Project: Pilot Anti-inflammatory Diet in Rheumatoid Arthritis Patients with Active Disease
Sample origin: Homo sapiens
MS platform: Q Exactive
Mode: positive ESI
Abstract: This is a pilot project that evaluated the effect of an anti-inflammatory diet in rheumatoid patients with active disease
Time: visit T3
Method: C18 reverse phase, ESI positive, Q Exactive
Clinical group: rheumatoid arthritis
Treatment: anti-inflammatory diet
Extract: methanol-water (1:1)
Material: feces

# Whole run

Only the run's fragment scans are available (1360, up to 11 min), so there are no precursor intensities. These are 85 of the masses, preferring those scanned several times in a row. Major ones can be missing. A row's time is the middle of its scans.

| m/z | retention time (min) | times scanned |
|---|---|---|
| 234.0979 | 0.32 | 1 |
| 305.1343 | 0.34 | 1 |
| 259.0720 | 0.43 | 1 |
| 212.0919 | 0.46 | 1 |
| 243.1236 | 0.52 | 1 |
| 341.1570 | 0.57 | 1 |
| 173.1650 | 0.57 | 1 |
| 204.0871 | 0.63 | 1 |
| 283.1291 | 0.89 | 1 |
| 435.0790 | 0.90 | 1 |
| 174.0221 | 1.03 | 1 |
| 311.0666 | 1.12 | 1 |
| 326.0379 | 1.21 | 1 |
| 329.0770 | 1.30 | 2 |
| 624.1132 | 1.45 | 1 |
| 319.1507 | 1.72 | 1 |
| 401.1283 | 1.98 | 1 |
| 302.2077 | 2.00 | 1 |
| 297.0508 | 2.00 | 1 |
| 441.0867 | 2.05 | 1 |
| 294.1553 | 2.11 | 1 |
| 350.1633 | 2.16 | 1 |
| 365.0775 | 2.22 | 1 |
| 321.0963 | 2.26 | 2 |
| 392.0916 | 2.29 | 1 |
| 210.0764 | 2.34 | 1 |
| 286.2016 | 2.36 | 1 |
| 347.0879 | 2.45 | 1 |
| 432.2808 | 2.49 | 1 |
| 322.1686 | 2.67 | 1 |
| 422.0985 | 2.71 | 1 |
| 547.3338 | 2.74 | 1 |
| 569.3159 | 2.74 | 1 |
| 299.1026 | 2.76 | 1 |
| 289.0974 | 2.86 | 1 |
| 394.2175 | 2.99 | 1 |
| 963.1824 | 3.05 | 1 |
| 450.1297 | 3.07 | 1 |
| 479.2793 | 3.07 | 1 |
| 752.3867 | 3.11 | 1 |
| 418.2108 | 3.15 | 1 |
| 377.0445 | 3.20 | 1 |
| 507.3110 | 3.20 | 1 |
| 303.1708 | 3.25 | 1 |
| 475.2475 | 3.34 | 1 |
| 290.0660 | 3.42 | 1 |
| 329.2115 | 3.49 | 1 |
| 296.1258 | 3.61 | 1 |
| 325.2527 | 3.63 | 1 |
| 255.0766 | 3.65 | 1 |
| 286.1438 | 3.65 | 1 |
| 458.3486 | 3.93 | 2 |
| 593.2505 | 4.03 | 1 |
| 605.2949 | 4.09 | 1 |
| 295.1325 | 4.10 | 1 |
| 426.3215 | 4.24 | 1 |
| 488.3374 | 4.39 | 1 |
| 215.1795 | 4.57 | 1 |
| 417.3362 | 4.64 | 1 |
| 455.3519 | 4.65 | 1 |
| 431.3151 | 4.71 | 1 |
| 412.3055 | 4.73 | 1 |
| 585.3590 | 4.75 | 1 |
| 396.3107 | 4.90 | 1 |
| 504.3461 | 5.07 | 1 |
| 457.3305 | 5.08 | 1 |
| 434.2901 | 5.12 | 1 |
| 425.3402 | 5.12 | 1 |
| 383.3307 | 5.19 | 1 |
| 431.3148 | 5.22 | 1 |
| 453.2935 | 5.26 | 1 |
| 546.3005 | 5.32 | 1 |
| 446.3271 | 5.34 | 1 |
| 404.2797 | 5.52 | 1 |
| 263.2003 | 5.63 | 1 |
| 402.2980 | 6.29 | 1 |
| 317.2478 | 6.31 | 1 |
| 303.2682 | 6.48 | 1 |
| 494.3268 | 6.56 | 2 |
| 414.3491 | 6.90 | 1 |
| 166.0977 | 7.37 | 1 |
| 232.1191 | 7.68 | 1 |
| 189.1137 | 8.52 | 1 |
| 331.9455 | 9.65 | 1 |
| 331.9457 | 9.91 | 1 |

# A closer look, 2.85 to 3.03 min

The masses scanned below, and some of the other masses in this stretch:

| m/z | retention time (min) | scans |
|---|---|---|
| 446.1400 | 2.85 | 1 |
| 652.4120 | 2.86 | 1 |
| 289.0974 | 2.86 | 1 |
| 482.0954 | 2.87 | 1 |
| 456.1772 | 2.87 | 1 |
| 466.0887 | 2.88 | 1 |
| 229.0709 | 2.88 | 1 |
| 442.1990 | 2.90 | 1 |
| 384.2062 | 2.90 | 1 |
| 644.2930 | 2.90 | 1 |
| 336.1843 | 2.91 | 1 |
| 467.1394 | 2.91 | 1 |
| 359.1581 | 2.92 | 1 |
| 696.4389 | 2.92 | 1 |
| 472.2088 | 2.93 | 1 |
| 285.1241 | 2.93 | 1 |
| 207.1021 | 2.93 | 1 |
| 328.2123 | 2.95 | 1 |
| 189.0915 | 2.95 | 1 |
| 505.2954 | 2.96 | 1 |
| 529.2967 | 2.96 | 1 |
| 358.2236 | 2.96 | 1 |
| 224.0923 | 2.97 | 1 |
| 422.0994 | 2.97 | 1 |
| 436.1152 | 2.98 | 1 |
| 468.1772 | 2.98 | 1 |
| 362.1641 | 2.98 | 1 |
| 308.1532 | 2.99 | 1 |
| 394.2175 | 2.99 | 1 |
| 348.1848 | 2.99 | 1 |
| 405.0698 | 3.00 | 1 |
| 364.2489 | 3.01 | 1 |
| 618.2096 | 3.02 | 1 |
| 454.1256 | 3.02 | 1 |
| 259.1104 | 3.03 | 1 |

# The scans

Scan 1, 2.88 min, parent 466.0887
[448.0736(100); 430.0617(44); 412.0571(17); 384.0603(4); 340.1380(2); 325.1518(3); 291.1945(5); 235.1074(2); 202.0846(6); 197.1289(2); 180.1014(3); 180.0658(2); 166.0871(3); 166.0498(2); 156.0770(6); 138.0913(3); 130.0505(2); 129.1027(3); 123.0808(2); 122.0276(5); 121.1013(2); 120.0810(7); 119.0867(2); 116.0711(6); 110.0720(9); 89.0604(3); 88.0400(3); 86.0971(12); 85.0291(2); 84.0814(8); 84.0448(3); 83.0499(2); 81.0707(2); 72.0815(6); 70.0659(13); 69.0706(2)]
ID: Neutral losses: 3 H2O to 412.0571. By mass alone: 156.0770 C6H10N3O2+, 120.0810 C8H10N+, 116.0711 C5H10NO2+, 86.0971 C5H12N+, 84.0814 C5H10N+, 72.0815 C4H10N+, 70.0659 C4H8N+.

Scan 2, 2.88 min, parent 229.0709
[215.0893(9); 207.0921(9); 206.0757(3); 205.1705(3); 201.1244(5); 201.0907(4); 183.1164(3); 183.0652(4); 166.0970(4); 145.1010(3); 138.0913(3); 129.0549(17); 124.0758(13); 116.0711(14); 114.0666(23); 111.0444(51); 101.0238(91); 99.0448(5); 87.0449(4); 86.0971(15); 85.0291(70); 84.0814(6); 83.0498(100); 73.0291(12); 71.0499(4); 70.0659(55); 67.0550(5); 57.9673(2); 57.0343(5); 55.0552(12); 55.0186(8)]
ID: By mass alone: 129.0549 C6H9O3+, 124.0758 C7H10NO+, 114.0666 C4H8N3O+, 111.0444 C6H7O2+, 101.0238 C4H5O3+, 85.0291 C4H5O2+, 83.0498 C5H7O+, 73.0291 C3H5O2+, 70.0659 C4H8N+. Often a marker: 70.0659 (proline immonium); isomers are possible.

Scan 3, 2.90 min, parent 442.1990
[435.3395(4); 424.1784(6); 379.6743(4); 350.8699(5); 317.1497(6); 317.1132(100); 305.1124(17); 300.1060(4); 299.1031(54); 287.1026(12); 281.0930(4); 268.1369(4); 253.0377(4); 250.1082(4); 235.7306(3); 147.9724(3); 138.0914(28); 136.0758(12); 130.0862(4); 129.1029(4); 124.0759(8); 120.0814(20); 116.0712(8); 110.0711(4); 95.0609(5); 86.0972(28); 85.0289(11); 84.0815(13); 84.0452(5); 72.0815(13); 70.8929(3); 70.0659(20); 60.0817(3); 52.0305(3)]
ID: By mass alone: 138.0914 C8H12NO+, 136.0758 C8H10NO+, 124.0759 C7H10NO+, 120.0814 C8H10N+, 116.0712 C5H10NO2+, 86.0972 C5H12N+, 85.0289 C4H5O2+, 84.0815 C5H10N+, 84.0452 C4H6NO+, 72.0815 C4H10N+, 70.0659 C4H8N+. Often a marker: 120.0814 (phenylalanine immonium), 86.0972 (leucine or isoleucine immonium), 70.0659 (proline immonium); isomers are possible.

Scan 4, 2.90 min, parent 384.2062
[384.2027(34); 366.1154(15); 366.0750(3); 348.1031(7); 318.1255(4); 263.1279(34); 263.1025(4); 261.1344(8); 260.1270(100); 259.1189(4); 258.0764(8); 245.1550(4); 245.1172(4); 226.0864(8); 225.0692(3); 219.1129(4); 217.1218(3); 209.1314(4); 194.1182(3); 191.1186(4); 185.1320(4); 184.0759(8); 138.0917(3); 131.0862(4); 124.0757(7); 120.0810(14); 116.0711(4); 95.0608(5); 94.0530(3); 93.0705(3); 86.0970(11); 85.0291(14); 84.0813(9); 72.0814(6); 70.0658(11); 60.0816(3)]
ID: By mass alone: 124.0757 C7H10NO+, 120.0810 C8H10N+, 86.0970 C5H12N+, 85.0291 C4H5O2+, 84.0813 C5H10N+, 72.0814 C4H10N+, 70.0658 C4H8N+.

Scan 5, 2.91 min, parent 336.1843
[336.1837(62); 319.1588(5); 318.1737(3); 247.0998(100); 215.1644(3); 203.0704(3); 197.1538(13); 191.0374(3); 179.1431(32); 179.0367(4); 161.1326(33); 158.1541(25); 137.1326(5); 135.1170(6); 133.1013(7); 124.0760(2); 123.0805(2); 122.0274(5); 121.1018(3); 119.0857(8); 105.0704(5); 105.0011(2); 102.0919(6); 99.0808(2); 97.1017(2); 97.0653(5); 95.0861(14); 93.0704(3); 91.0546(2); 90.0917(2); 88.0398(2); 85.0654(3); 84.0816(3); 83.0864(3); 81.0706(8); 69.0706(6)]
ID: Likely Hydroxychloroquine, CCN(CCO)CCCC(C)Nc1ccnc2cc(Cl)ccc12 (C18H26ClN3O, [M+H]+). Class: Quinolines and derivatives. This scan alone may not settle the call.
Structure candidates for C18H26ClN3O [M+H]+, most likely first:
  80% Hydroxychloroquine, CCN(CCO)CCCC(C)Nc1ccnc2cc(Cl)ccc12
  20% something else
Peaks:
  m/z 336.1837 C18H27ClN3O+ (precursor)
  m/z 319.1588 C18H24ClN2O+ loss of NH3
  m/z 247.0998 C14H16ClN2+ loss of C4H11NO
  m/z 179.1431 C12H19O+
  m/z 179.0367 C9H8ClN2+
  m/z 161.1326 C12H17+
  m/z 158.1541 C9H20NO+
  m/z 137.1326 C10H17+
  m/z 135.1170 C10H15+
  m/z 133.1013 C10H13+
  m/z 119.0857 C9H11+
  m/z 105.0704 C8H9+
  m/z 102.0919 C5H12NO+
  m/z 97.0653 C6H9O+
  m/z 95.0861 C7H11+
  m/z 81.0706 C6H9+
  m/z 69.0706 C5H9+

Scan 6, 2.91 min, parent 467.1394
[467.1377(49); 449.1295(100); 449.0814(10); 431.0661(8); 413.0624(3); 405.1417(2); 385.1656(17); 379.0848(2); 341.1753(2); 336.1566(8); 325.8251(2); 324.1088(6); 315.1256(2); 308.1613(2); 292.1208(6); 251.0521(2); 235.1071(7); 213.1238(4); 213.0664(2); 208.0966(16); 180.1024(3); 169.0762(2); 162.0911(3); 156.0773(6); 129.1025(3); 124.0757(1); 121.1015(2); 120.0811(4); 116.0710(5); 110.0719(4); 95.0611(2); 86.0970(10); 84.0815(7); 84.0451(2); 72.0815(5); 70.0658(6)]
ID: Neutral losses: H2O to 449.1295. By mass alone: 156.0773 C6H10N3O2+, 86.0970 C5H12N+, 84.0815 C5H10N+, 70.0658 C4H8N+. Tentative formulas, best first: C18H28N4NaO5S2+, score 0.11.

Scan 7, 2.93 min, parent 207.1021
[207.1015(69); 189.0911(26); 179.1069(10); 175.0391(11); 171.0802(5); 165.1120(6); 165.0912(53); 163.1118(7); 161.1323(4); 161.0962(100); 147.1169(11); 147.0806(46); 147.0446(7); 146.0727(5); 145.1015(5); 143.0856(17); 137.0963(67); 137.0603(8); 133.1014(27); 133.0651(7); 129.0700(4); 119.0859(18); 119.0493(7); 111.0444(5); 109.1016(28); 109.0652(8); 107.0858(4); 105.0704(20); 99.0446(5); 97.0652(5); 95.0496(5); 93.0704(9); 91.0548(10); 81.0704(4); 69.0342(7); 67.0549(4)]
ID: Ion formula C12H15O3+; adduct and structure open.
Peaks:
  m/z 207.1015 C12H15O3+ (precursor)
  m/z 189.0911 C12H13O2+ loss of H2O
  m/z 179.1069 C11H15O2+ loss of CO
  m/z 171.0802 C12H11O+ loss of 2 H2O
  m/z 165.0912 C10H13O2+ loss of C2H2O
  m/z 163.1118 C11H15O+ loss of CO2
  m/z 161.0962 C11H13O+ loss of CH2O2
  m/z 147.0806 C10H11O+ loss of C2H4O2
  m/z 147.0446 C9H7O2+ loss of C3H8O
  m/z 145.1015 C11H13+ loss of CH2O3
  m/z 143.0856 C11H11+ loss of CH2O2 + H2O
  m/z 137.0963 C9H13O+ loss of C3H2O2
  m/z 137.0603 C8H9O2+ loss of C4H6O
  m/z 133.1014 C10H13+ loss of C2H2O3
  m/z 133.0651 C9H9O+ loss of C3H6O2
  m/z 129.0700 C10H9+ loss of C2H6O3
  m/z 119.0859 C9H11+ loss of C3H4O3
  m/z 119.0493 C8H7O+ loss of C4H8O2
  m/z 111.0444 C6H7O2+ loss of C6H8O
  m/z 109.1016 C8H13+ loss of C4H2O3
  m/z 109.0652 C7H9O+ loss of C5H6O2
  m/z 107.0858 C8H11+
  m/z 105.0704 C8H9+
  m/z 99.0446 C5H7O2+
  m/z 97.0652 C6H9O+
  m/z 95.0496 C6H7O+
  m/z 93.0704 C7H9+
  m/z 91.0548 C7H7+
  m/z 81.0704 C6H9+
  m/z 69.0342 C4H5O+
  m/z 67.0549 C5H7+

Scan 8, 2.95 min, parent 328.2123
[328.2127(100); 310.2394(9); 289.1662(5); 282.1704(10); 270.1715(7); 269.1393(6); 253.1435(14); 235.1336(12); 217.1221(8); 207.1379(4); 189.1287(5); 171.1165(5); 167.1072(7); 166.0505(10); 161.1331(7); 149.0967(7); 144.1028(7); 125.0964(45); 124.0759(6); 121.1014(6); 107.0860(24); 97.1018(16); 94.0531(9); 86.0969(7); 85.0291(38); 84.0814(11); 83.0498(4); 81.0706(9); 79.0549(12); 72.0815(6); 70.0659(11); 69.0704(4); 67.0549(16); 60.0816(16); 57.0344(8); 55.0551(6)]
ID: CAR 10:2;O, C17H29NO5, [M+H]+; acylcarnitine by its class-specific fragments.
Peaks:
  m/z 328.2127 C17H30NO5+ (precursor)
  m/z 282.1704 C15H24NO4+ loss of C2H6O
  m/z 270.1715 C14H24NO4+ loss of C3H6O
  m/z 269.1393 C14H21O5+ loss of C3H9N
  m/z 253.1435 C14H21O4+ loss of C3H9NO
  m/z 235.1336 C14H19O3+
  m/z 217.1221 C14H17O2+
  m/z 207.1379 C13H19O2+
  m/z 171.1165 C13H15+
  m/z 167.1072 C10H15O2+
  m/z 166.0505 C8H8NO3+
  m/z 161.1331 C12H17+
  m/z 149.0967 C10H13O+
  m/z 144.1028 C7H14NO2+
  m/z 125.0964 C8H13O+
  m/z 124.0759 C7H10NO+
  m/z 121.1014 C9H13+
  m/z 107.0860 C8H11+
  m/z 97.1018 C7H13+
  m/z 86.0969 C5H12N+
  m/z 85.0291 C4H5O2+
  m/z 84.0814 C5H10N+
  m/z 83.0498 C5H7O+
  m/z 81.0706 C6H9+
  m/z 79.0549 C6H7+
  m/z 72.0815 C4H10N+
  m/z 70.0659 C4H8N+
  m/z 69.0704 C5H9+
  m/z 67.0549 C5H7+
  m/z 60.0816 C3H10N+
  m/z 57.0344 C3H5O+
  m/z 55.0551 C4H7+

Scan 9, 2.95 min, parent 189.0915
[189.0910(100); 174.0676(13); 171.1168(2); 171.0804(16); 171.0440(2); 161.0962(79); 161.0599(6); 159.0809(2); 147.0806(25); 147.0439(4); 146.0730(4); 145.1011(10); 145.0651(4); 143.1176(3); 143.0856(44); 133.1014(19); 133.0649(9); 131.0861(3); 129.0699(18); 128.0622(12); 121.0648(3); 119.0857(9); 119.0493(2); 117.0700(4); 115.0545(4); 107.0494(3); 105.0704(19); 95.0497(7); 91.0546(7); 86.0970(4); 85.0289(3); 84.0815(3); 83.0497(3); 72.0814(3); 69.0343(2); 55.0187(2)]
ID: Ion formula C12H13O2+; adduct and structure open.
Peaks:
  m/z 189.0910 C12H13O2+ (precursor)
  m/z 174.0676 C11H10O2+•
  m/z 171.0804 C12H11O+ loss of H2O
  m/z 161.0962 C11H13O+ loss of CO
  m/z 161.0599 C10H9O2+ loss of C2H4
  m/z 147.0806 C10H11O+ loss of C2H2O
  m/z 147.0439 C9H7O2+ loss of C3H6
  m/z 145.1011 C11H13+ loss of CO2
  m/z 145.0651 C10H9O+ loss of C2H4O
  m/z 143.0856 C11H11+ loss of CH2O2
  m/z 133.1014 C10H13+ loss of C2O2
  m/z 133.0649 C9H9O+ loss of C3H4O
  m/z 129.0699 C10H9+ loss of C2H4O2
  m/z 128.0622 C10H8+•
  m/z 119.0857 C9H11+ loss of C3H2O2
  m/z 117.0700 C9H9+ loss of C3H4O2
  m/z 115.0545 C9H7+ loss of C3H6O2
  m/z 107.0494 C7H7O+ loss of C5H6O
  m/z 105.0704 C8H9+ loss of C4H4O2
  m/z 95.0497 C6H7O+ loss of C6H6O
  m/z 91.0546 C7H7+ loss of C5H6O2
  m/z 85.0289 C4H5O2+

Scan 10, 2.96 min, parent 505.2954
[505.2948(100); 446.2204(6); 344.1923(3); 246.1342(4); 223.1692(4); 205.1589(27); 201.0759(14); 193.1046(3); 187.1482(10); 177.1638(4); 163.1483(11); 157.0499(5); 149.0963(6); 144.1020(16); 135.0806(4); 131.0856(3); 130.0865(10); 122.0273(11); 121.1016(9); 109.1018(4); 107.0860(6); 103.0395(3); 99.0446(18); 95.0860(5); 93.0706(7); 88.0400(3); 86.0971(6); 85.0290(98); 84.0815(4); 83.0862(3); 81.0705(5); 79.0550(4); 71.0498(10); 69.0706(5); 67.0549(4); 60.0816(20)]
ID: By mass alone: 163.1483 C12H19+, 149.0963 C10H13O+, 144.1020 C7H14NO2+, 130.0865 C6H12NO2+, 121.1016 C9H13+, 107.0860 C8H11+, 99.0446 C5H7O2+, 93.0706 C7H9+, 86.0971 C5H12N+, 85.0290 C4H5O2+, 81.0705 C6H9+, 71.0498 C4H7O+, 69.0706 C5H9+. Often a marker: 85.0290 (the acylcarnitine marker); isomers are possible.

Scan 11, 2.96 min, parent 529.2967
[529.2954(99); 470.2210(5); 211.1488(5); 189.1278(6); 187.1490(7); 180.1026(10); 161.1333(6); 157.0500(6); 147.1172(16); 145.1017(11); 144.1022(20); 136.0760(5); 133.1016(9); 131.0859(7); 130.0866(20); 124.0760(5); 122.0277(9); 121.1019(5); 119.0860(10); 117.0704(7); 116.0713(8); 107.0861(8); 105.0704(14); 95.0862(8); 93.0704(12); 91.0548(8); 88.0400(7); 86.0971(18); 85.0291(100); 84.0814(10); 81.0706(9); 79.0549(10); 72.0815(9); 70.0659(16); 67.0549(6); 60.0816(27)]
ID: By mass alone: 161.1333 C12H17+, 157.0500 C7H9O4+, 147.1172 C11H15+, 145.1017 C11H13+, 144.1022 C7H14NO2+, 136.0760 C8H10NO+, 133.1016 C10H13+, 131.0859 C10H11+, 130.0866 C6H12NO2+, 124.0760 C7H10NO+, 119.0860 C9H11+, 117.0704 C9H9+, 116.0713 C5H10NO2+, 107.0861 C8H11+, 105.0704 C8H9+, 95.0862 C7H11+, 93.0704 C7H9+, 91.0548 C7H7+, 88.0400 C3H6NO2+, 86.0971 C5H12N+, 85.0291 C4H5O2+, 84.0814 C5H10N+, 81.0706 C6H9+, 79.0549 C6H7+, 72.0815 C4H10N+, 70.0659 C4H8N+, 67.0549 C5H7+. Often a marker: 86.0971 (leucine or isoleucine immonium), 85.0291 (the acylcarnitine marker), 70.0659 (proline immonium); isomers are possible. Tentative formulas, best first: C22H45N2O12+, score 0.24.

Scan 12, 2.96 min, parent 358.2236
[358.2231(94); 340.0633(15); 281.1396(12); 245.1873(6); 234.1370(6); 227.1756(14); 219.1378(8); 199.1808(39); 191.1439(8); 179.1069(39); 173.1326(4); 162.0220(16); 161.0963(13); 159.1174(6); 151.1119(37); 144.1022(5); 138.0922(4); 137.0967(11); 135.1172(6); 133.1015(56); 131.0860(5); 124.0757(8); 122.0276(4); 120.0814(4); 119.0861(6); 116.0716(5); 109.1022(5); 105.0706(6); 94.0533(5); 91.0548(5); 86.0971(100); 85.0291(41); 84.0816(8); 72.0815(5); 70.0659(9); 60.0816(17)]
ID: [M+H]+ of CAR 11:2;O2, C18H31NO6 (rule-based lipid annotation). The places of the oxygens and of any double bond are not determined.
Peaks:
  m/z 358.2231 C18H32NO6+ (precursor)
  m/z 281.1396 C15H21O5+
  m/z 191.1439 C13H19O+
  m/z 179.1069 C11H15O2+
  m/z 161.0963 C11H13O+
  m/z 159.1174 C12H15+
  m/z 151.1119 C10H15O+
  m/z 144.1022 C7H14NO2+
  m/z 137.0967 C9H13O+
  m/z 135.1172 C10H15+
  m/z 133.1015 C10H13+
  m/z 131.0860 C10H11+
  m/z 124.0757 C7H10NO+
  m/z 119.0861 C9H11+
  m/z 116.0716 C5H10NO2+
  m/z 109.1022 C8H13+
  m/z 105.0706 C8H9+
  m/z 91.0548 C7H7+
  m/z 86.0971 C5H12N+
  m/z 85.0291 C4H5O2+
  m/z 84.0816 C5H10N+
  m/z 72.0815 C4H10N+
  m/z 70.0659 C4H8N+
  m/z 60.0816 C3H10N+

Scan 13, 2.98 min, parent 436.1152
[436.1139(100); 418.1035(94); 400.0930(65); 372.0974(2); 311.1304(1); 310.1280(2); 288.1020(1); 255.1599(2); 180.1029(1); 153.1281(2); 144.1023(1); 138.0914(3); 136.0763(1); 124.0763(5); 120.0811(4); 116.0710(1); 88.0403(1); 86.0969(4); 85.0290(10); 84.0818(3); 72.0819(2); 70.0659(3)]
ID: By mass alone: 85.0290 C4H5O2+. Tentative formulas, best first: C17H23N3NaO7S+, score 0.49; C22H18N3O7+, score 0.13; C23H22N3O2S2+, score 0.13.

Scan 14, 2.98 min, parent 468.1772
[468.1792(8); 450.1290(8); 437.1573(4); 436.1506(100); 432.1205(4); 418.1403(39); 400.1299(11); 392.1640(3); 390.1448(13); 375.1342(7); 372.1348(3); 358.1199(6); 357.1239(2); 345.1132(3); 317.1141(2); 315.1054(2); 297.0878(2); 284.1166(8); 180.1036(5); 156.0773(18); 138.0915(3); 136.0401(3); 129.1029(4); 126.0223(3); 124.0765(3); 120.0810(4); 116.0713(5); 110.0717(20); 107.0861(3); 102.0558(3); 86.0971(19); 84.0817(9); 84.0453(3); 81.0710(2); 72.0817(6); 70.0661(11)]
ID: Neutral losses: CH4O to 436.1506. By mass alone: 156.0773 C6H10N3O2+, 110.0717 C5H8N3+, 86.0971 C5H12N+. Often a marker: 110.0717 (histidine immonium), 86.0971 (leucine or isoleucine immonium); isomers are possible. Tentative formulas, best first: C24H26N3O7+, score 0.19.

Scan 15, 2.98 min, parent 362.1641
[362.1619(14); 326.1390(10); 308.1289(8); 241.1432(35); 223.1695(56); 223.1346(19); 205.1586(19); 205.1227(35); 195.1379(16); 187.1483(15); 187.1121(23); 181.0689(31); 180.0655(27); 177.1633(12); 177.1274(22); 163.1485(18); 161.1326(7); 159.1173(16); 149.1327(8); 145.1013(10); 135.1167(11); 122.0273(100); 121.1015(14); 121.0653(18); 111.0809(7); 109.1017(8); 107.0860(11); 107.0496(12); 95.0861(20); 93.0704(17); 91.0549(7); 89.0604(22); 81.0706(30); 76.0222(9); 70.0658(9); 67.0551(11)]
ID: C16H28NO6S+; most likely C16H27NO6S as [M+H]+. No structure assigned. Class: Carboxylic acids and derivatives.
Peaks:
  m/z 362.1619 C16H28NO6S+ (precursor)
  m/z 241.1432 C13H21O4+
  m/z 223.1695 C14H23O2+
  m/z 205.1586 C14H21O+
  m/z 205.1227 C13H17O2+
  m/z 195.1379 C12H19O2+
  m/z 187.1483 C14H19+
  m/z 187.1121 C13H15O+
  m/z 181.0689 C10H13OS+
  m/z 180.0655 C9H10NO3+
  m/z 177.1633 C13H21+
  m/z 177.1274 C12H17O+
  m/z 163.1485 C12H19+
  m/z 161.1326 C12H17+
  m/z 159.1173 C12H15+
  m/z 149.1327 C11H17+
  m/z 145.1013 C11H13+
  m/z 135.1167 C10H15+
  m/z 122.0273 C3H8NO2S+
  m/z 121.1015 C9H13+
  m/z 121.0653 C8H9O+
  m/z 111.0809 C7H11O+
  m/z 109.1017 C8H13+
  m/z 107.0860 C8H11+
  m/z 107.0496 C7H7O+
  m/z 95.0861 C7H11+
  m/z 93.0704 C7H9+
  m/z 91.0549 C7H7+
  m/z 89.0604 C4H9O2+
  m/z 81.0706 C6H9+
  m/z 76.0222 C2H6NS+
  m/z 70.0658 C4H8N+
  m/z 67.0551 C5H7+

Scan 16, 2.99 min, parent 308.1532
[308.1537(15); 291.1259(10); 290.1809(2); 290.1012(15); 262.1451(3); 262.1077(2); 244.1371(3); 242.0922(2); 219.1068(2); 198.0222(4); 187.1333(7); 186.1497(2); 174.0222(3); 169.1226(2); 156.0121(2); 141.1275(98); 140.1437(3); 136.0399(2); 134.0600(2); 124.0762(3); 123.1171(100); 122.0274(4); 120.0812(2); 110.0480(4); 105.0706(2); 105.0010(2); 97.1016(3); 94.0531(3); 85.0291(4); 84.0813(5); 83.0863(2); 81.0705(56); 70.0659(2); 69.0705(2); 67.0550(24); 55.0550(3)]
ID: Ion formula C13H26NO5S+; adduct and structure open.
Peaks:
  m/z 308.1537 C13H26NO5S+ (precursor)
  m/z 291.1259 C13H23O5S+ loss of NH3
  m/z 187.1333 C10H19O3+
  m/z 141.1275 C9H17O+
  m/z 123.1171 C9H15+
  m/z 122.0274 C3H8NO2S+
  m/z 85.0291 C4H5O2+
  m/z 84.0813 C5H10N+
  m/z 81.0705 C6H9+
  m/z 67.0550 C5H7+

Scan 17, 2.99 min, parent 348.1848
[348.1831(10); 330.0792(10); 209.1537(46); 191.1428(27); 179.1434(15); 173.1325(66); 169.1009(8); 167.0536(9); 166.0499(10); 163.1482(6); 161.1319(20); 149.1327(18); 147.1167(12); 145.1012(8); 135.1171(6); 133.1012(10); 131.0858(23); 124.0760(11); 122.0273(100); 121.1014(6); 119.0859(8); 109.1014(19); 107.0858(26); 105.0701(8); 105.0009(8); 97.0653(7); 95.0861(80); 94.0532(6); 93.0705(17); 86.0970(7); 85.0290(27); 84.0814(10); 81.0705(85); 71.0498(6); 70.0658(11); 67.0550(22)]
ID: Tentative composition C16H30NO5S+.
Peaks:
  m/z 348.1831 C16H30NO5S+ (precursor)
  m/z 209.1537 C13H21O2+
  m/z 191.1428 C13H19O+
  m/z 179.1434 C12H19O+
  m/z 173.1325 C13H17+
  m/z 169.1009 C13H13+
  m/z 167.0536 C9H11OS+
  m/z 166.0499 C8H8NO3+
  m/z 163.1482 C12H19+
  m/z 161.1319 C12H17+
  m/z 149.1327 C11H17+
  m/z 147.1167 C11H15+
  m/z 145.1012 C11H13+
  m/z 135.1171 C10H15+
  m/z 133.1012 C10H13+
  m/z 131.0858 C10H11+
  m/z 124.0760 C7H10NO+
  m/z 122.0273 C3H8NO2S+
  m/z 121.1014 C9H13+
  m/z 119.0859 C9H11+
  m/z 109.1014 C8H13+
  m/z 107.0858 C8H11+
  m/z 105.0701 C8H9+
  m/z 105.0009 C3H5O2S+
  m/z 97.0653 C6H9O+
  m/z 95.0861 C7H11+
  m/z 93.0705 C7H9+
  m/z 86.0970 C5H12N+
  m/z 85.0290 C4H5O2+
  m/z 84.0814 C5H10N+
  m/z 81.0705 C6H9+
  m/z 71.0498 C4H7O+
  m/z 70.0658 C4H8N+
  m/z 67.0550 C5H7+

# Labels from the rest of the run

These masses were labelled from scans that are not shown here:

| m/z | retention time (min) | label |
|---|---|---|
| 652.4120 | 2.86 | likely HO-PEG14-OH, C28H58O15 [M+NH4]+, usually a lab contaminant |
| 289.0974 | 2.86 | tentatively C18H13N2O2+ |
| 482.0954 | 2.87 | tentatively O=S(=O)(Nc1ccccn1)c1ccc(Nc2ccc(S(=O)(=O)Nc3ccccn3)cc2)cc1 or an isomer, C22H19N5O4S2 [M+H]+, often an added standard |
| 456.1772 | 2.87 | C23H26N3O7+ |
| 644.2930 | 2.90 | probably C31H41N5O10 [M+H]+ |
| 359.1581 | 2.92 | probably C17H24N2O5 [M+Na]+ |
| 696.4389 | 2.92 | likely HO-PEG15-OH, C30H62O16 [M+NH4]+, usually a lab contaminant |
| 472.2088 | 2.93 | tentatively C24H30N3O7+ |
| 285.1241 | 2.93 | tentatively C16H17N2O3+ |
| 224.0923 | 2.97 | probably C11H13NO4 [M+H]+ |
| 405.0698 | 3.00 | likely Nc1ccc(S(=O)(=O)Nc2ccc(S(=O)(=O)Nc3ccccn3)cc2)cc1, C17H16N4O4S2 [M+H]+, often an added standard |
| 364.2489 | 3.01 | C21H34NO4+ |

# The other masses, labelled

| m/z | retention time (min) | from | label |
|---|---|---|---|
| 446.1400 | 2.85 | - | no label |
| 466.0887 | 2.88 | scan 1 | no label |
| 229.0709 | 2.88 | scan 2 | no label |
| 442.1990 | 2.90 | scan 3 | no label |
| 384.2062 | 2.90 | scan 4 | no label |
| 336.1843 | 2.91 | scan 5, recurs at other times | likely Hydroxychloroquine, C18H26ClN3O [M+H]+ (perhaps background, or a peak's tail) |
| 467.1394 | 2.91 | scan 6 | no label |
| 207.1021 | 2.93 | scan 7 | C12H15O3+ |
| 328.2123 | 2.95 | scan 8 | CAR 10:2;O, C17H29NO5 [M+H]+ |
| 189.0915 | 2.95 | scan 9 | C12H13O2+ |
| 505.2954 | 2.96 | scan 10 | no label |
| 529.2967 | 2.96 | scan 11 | no label |
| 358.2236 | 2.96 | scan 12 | CAR 11:2;O2, C18H31NO6 [M+H]+ |
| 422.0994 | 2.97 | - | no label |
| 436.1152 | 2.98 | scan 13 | no label |
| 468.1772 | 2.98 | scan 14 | no label |
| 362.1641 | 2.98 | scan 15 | probably C16H27NO6S [M+H]+ |
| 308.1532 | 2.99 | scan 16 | C13H26NO5S+ |
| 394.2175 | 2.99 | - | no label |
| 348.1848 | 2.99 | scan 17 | tentatively C16H30NO5S+ |
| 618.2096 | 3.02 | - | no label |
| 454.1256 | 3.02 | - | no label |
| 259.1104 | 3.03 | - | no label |